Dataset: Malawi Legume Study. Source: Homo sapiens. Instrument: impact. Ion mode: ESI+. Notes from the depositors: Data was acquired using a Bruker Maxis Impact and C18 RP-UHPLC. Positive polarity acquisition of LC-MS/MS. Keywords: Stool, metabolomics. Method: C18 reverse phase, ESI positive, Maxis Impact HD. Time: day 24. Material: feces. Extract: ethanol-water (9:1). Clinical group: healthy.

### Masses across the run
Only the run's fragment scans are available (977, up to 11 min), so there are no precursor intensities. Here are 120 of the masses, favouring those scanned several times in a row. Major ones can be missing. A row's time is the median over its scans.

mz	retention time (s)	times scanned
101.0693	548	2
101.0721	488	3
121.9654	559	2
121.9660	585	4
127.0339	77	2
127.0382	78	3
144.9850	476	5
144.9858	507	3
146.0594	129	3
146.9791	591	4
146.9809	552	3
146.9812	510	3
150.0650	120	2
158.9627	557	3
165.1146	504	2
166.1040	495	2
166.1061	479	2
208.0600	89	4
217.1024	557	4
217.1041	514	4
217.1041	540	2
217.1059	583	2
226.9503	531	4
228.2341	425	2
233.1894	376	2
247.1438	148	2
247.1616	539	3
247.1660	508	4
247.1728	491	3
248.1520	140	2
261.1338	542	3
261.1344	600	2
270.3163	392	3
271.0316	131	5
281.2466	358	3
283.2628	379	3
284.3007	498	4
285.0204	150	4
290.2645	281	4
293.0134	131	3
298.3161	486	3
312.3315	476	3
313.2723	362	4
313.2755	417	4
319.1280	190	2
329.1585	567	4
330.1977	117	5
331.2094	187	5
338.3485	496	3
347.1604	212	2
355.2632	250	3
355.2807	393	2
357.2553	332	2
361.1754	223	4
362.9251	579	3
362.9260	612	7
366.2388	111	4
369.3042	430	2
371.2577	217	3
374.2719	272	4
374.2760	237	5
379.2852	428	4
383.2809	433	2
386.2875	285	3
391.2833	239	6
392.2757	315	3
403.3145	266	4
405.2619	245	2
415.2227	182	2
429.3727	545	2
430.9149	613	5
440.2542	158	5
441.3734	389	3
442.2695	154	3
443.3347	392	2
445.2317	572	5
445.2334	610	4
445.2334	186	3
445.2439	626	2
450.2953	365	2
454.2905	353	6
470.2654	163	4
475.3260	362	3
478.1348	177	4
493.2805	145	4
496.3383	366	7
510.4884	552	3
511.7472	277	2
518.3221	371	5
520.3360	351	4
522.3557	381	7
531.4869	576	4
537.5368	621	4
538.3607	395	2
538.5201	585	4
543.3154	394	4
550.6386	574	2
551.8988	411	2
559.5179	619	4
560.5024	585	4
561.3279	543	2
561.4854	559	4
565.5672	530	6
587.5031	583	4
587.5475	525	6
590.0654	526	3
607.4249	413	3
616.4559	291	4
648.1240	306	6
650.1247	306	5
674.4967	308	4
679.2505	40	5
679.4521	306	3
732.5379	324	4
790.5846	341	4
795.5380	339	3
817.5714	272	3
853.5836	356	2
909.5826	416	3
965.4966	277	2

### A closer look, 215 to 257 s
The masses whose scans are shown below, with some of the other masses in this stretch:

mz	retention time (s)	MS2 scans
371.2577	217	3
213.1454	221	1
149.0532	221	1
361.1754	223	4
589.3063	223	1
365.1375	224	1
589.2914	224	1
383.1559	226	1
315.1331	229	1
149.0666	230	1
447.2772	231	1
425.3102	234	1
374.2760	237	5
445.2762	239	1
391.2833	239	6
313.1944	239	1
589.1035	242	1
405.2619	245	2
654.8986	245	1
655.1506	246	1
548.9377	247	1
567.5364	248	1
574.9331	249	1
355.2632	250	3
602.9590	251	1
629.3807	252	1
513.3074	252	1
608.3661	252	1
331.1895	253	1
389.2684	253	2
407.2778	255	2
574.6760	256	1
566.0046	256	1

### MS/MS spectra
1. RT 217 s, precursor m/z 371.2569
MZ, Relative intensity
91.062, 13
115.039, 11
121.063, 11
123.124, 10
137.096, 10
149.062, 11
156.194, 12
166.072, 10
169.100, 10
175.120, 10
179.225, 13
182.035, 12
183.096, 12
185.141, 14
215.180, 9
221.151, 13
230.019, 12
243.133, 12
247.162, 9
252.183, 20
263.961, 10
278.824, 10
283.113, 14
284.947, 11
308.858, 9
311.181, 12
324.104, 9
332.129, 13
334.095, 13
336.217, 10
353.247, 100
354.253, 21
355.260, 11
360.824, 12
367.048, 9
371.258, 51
Composition C24H35O3+; not identified further. A better scan would help confirm this.

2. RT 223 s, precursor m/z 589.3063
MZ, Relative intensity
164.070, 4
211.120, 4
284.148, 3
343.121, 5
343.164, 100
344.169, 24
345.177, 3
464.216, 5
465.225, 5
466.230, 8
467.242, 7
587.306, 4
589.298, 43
Tentatively C=CC1=C(C)C(CC2=NC(=Cc3[nH]c(CC4NC(=O)C(C)=C4CC)c(C)c3CCC(=O)O)C(CCC(=O)O)=C2C)NC1=O (C33H40N4O6, [M+H]+).
Peak assignments: m/z 589.298 precursor; m/z 465.225 C28H33O6+; m/z 464.216 C26H30N3O5+; m/z 343.121 C20H15N4O2+; m/z 164.070 C9H10NO2+
Ranked candidates for C33H40N4O6 [M+H]+: C=CC1=C(C)C(CC2=NC(=Cc3[nH]c(CC4NC(=O)C(C)=C4CC)c(C)c3CCC(=O)O)C(CCC(=O)O)=C2C)NC1=O: 52%; none of these: 48%

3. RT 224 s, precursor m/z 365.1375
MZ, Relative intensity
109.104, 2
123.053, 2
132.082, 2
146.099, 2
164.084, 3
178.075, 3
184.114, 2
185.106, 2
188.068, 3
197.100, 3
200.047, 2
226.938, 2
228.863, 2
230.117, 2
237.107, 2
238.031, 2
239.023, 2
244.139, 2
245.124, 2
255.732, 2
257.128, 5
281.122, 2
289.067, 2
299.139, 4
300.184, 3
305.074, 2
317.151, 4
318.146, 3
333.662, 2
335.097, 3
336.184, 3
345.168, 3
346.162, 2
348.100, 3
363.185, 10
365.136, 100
Tentative composition C20H22NaO5+. This ion alone may not settle the call.

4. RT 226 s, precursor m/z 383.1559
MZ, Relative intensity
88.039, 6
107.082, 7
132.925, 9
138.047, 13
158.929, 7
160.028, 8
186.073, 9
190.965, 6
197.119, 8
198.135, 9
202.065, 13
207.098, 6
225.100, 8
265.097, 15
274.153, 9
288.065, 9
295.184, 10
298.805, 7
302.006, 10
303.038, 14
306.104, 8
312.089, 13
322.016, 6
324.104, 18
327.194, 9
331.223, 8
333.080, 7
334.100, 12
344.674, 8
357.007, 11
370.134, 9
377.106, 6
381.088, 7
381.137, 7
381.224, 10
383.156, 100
Composition C19H24N2NaO5+; not identified further. This ion alone may not settle the call.

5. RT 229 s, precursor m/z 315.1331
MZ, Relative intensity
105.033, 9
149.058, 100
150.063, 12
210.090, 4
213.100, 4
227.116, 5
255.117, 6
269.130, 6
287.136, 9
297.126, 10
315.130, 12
Composition C17H19N2O4+; not identified further. A better scan would help confirm this.

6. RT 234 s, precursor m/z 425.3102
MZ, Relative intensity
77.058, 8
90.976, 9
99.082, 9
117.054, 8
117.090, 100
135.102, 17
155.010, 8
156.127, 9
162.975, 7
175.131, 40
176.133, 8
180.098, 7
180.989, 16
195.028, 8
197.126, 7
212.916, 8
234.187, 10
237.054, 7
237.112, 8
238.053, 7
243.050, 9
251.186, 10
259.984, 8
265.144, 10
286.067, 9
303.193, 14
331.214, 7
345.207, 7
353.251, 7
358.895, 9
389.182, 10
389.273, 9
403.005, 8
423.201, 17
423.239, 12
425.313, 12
Tentatively PPG (7), CC(O)COC(C)COC(C)COC(C)COC(C)COC(C)COC(C)CO (C21H44O8, [M+H]+). Likely class: Organooxygen compounds.
Peak assignments: m/z 425.313 precursor; m/z 353.251 C17H37O7+ (loss of C4H8O); m/z 251.186 C12H27O5+; m/z 135.102 C6H15O3+; m/z 117.090 C6H13O2+; m/z 117.054 C5H9O3+
Ranked candidates for C21H44O8 [M+H]+: PPG (7), CC(O)COC(C)COC(C)COC(C)COC(C)COC(C)COC(C)CO: 69%; CC(O)COCC(C)OCC(C)OCC(C)OCC(C)OCC(C)OCC(C)O: 4%; none of these: 27%

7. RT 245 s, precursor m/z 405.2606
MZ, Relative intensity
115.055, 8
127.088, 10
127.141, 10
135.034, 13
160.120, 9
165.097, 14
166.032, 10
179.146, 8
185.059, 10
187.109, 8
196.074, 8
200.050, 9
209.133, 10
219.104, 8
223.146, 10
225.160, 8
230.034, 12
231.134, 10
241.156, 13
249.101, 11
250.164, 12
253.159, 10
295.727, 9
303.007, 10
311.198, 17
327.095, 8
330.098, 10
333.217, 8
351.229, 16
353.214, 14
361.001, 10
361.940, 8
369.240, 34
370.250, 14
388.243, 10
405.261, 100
Tentative composition C24H37O5+. A better scan would help confirm this.

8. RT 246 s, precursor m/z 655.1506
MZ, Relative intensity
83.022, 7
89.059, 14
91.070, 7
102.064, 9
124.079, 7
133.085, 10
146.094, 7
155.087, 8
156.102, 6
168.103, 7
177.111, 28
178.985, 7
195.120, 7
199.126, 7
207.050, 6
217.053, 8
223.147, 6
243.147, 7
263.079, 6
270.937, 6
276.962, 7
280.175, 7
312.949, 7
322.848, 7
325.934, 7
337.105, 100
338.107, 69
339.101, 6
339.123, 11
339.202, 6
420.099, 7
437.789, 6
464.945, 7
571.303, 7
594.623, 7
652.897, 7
Low-mass fragments fit 168.103 C9H14NO2+, 89.059 C4H9O2+. Formula: undetermined. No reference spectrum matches.

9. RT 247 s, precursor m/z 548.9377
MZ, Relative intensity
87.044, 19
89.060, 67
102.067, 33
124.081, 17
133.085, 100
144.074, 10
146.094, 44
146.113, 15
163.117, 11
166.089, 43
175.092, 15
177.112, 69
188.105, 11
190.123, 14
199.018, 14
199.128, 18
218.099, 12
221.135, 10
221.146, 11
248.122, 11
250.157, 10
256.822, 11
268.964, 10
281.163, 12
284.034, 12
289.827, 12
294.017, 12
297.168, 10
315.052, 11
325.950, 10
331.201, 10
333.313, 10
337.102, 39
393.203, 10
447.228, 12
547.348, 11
Low-mass fragments fit 89.060 C4H9O2+, 87.044 C4H7O2+. Often a marker: 89.060 (polyethylene glycol unit); isomers are possible. Formula: undetermined. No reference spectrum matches.

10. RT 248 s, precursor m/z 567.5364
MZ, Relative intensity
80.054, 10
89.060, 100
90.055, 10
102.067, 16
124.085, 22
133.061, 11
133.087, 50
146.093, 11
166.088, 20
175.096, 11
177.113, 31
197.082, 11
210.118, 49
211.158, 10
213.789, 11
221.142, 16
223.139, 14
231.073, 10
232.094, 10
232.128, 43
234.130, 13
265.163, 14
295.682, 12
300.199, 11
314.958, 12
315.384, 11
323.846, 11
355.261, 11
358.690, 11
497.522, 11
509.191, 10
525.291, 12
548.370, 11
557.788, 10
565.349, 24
Low-mass fragments fit 90.055 C3H8NO2+, 89.060 C4H9O2+. Often a marker: 89.060 (polyethylene glycol unit); isomers are possible. Formula: undetermined. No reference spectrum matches.

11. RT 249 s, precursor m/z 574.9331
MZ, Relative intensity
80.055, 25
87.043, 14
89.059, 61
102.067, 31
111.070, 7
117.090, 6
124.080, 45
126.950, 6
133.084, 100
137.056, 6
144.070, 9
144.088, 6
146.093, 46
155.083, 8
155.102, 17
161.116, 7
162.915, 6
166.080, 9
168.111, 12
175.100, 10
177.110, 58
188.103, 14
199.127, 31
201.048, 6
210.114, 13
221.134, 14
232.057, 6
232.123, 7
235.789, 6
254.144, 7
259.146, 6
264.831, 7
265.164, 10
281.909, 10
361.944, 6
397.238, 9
Low-mass fragments fit 89.059 C4H9O2+, 87.043 C4H7O2+. Often a marker: 89.059 (polyethylene glycol unit); isomers are possible. Formula: undetermined. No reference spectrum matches.

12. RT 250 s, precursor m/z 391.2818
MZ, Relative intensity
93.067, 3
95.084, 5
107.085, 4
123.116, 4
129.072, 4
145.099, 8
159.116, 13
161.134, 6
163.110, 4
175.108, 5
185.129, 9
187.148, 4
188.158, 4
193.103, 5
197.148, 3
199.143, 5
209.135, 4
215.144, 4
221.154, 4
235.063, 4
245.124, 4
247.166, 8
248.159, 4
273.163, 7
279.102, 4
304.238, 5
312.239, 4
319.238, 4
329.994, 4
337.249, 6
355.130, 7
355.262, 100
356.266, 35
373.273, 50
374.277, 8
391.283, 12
Composition C24H39O4+; not identified further. A better scan would help confirm this.
Peak assignments: m/z 391.283 precursor; m/z 373.273 C24H37O3+ (loss of H2O); m/z 355.262 C24H35O2+ (loss of 2 H2O); m/z 221.154 C14H21O2+; m/z 187.148 C14H19+; m/z 159.116 C12H15+

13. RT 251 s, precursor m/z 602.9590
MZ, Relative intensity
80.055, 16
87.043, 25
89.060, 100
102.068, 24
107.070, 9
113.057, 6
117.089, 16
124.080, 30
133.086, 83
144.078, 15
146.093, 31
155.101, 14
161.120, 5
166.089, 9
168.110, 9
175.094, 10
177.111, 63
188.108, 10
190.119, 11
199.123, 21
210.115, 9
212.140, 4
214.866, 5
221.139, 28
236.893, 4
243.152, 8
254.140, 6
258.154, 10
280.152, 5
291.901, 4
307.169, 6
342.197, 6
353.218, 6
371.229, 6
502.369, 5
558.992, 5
Low-mass fragments fit 107.070 C4H11O3+, 89.060 C4H9O2+, 87.043 C4H7O2+. Often a marker: 89.060 (polyethylene glycol unit); isomers are possible. Formula: undetermined. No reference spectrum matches.

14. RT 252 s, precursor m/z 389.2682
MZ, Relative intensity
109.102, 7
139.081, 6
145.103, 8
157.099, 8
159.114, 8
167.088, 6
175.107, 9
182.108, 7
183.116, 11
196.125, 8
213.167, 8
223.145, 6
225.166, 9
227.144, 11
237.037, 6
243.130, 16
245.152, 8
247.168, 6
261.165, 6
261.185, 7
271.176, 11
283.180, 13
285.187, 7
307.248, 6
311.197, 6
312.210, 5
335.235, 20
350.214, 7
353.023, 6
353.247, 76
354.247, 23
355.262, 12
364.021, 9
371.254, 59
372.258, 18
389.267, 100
Composition C24H37O4+; not identified further.

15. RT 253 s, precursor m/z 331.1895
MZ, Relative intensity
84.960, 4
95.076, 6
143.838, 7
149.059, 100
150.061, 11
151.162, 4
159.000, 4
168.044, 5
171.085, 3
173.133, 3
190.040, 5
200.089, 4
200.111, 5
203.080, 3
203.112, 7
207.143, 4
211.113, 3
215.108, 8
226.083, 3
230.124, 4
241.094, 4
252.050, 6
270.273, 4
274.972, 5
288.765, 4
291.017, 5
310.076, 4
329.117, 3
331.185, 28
Composition C20H27O4+; not identified further. A better scan would help confirm this.
Peak assignments: m/z 215.108 C14H15O2+; m/z 149.059 C9H9O2+

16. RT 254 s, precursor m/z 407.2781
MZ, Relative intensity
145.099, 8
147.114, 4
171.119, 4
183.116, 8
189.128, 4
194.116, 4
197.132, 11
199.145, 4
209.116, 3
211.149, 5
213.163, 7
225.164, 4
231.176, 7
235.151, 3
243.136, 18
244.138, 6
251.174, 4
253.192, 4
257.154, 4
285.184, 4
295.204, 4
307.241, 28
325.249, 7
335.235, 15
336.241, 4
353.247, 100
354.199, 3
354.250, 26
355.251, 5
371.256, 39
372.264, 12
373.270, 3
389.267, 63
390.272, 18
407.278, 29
[M+H]+ of C24H38O5. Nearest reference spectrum 3-alpha-7-beta-12-keto, CC(CCC(=O)O)C1CCC2C3C(O)CC4CC(O)CCC4(C)C3CC(=O)C12C; the fit is partial, so an isomer is as likely.
Peak assignments: m/z 407.278 precursor; m/z 389.267 C24H37O4+ (loss of H2O); m/z 371.256 C24H35O3+ (loss of 2 H2O); m/z 353.247 C24H33O2+ (loss of 3 H2O); m/z 335.235 C24H31O+; m/z 307.241 C23H31+; m/z 295.204 C21H27O+; m/z 231.176 C16H23O+; m/z 213.163 C16H21+; m/z 211.149 C16H19+; m/z 197.132 C15H17+; m/z 183.116 C14H15+

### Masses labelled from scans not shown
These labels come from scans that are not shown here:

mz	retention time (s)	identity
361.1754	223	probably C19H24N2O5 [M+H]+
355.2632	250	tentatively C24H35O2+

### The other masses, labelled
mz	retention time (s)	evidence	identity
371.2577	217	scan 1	probably C24H35O3+
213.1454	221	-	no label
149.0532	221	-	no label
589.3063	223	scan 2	tentatively C=CC1=C(C)C(CC2=NC(=Cc3[nH]c(CC4NC(=O)C(C)=C4CC)c(C)c3CCC(=O)O)C(CCC(=O)O)=C2C)NC1=O, C33H40N4O6 [M+H]+
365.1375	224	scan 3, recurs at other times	tentatively C20H22NaO5+ (perhaps background, or a peak's tail)
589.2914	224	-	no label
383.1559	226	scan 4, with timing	probably [M+Na]+ of the molecule that gives 361.1754 (C19H24N2O5)
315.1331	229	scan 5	probably C17H19N2O4+
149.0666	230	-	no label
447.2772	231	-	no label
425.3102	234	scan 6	tentatively PPG (7), C21H44O8 [M+H]+, usually a lab contaminant
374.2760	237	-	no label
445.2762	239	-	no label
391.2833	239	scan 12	probably C24H39O4+
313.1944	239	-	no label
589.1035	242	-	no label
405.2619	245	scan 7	tentatively C24H37O5+
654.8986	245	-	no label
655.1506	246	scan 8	no label
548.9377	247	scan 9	no label
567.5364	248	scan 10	no label
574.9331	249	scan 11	no label
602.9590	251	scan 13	no label
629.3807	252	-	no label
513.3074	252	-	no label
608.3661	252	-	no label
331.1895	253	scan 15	probably C20H27O4+
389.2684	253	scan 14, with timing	probably [M+H-H2O]+ of the molecule that gives 407.2778 (tentatively 3-alpha-7-beta-12-keto or an isomer)
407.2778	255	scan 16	tentatively 3-alpha-7-beta-12-keto or an isomer, C24H38O5 [M+H]+
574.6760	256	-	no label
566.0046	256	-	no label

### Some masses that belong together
- At 223 s, 2 masses probably come from one molecule, C19H24N2O5: 361.1754 [M+H]+ and 383.1559 [M+Na]+.
- At 255 s, 2 masses probably come from one molecule, tentatively 3-alpha-7-beta-12-keto or an isomer (C24H38O5): 407.2778 [M+H]+ and 389.2684 [M+H-H2O]+.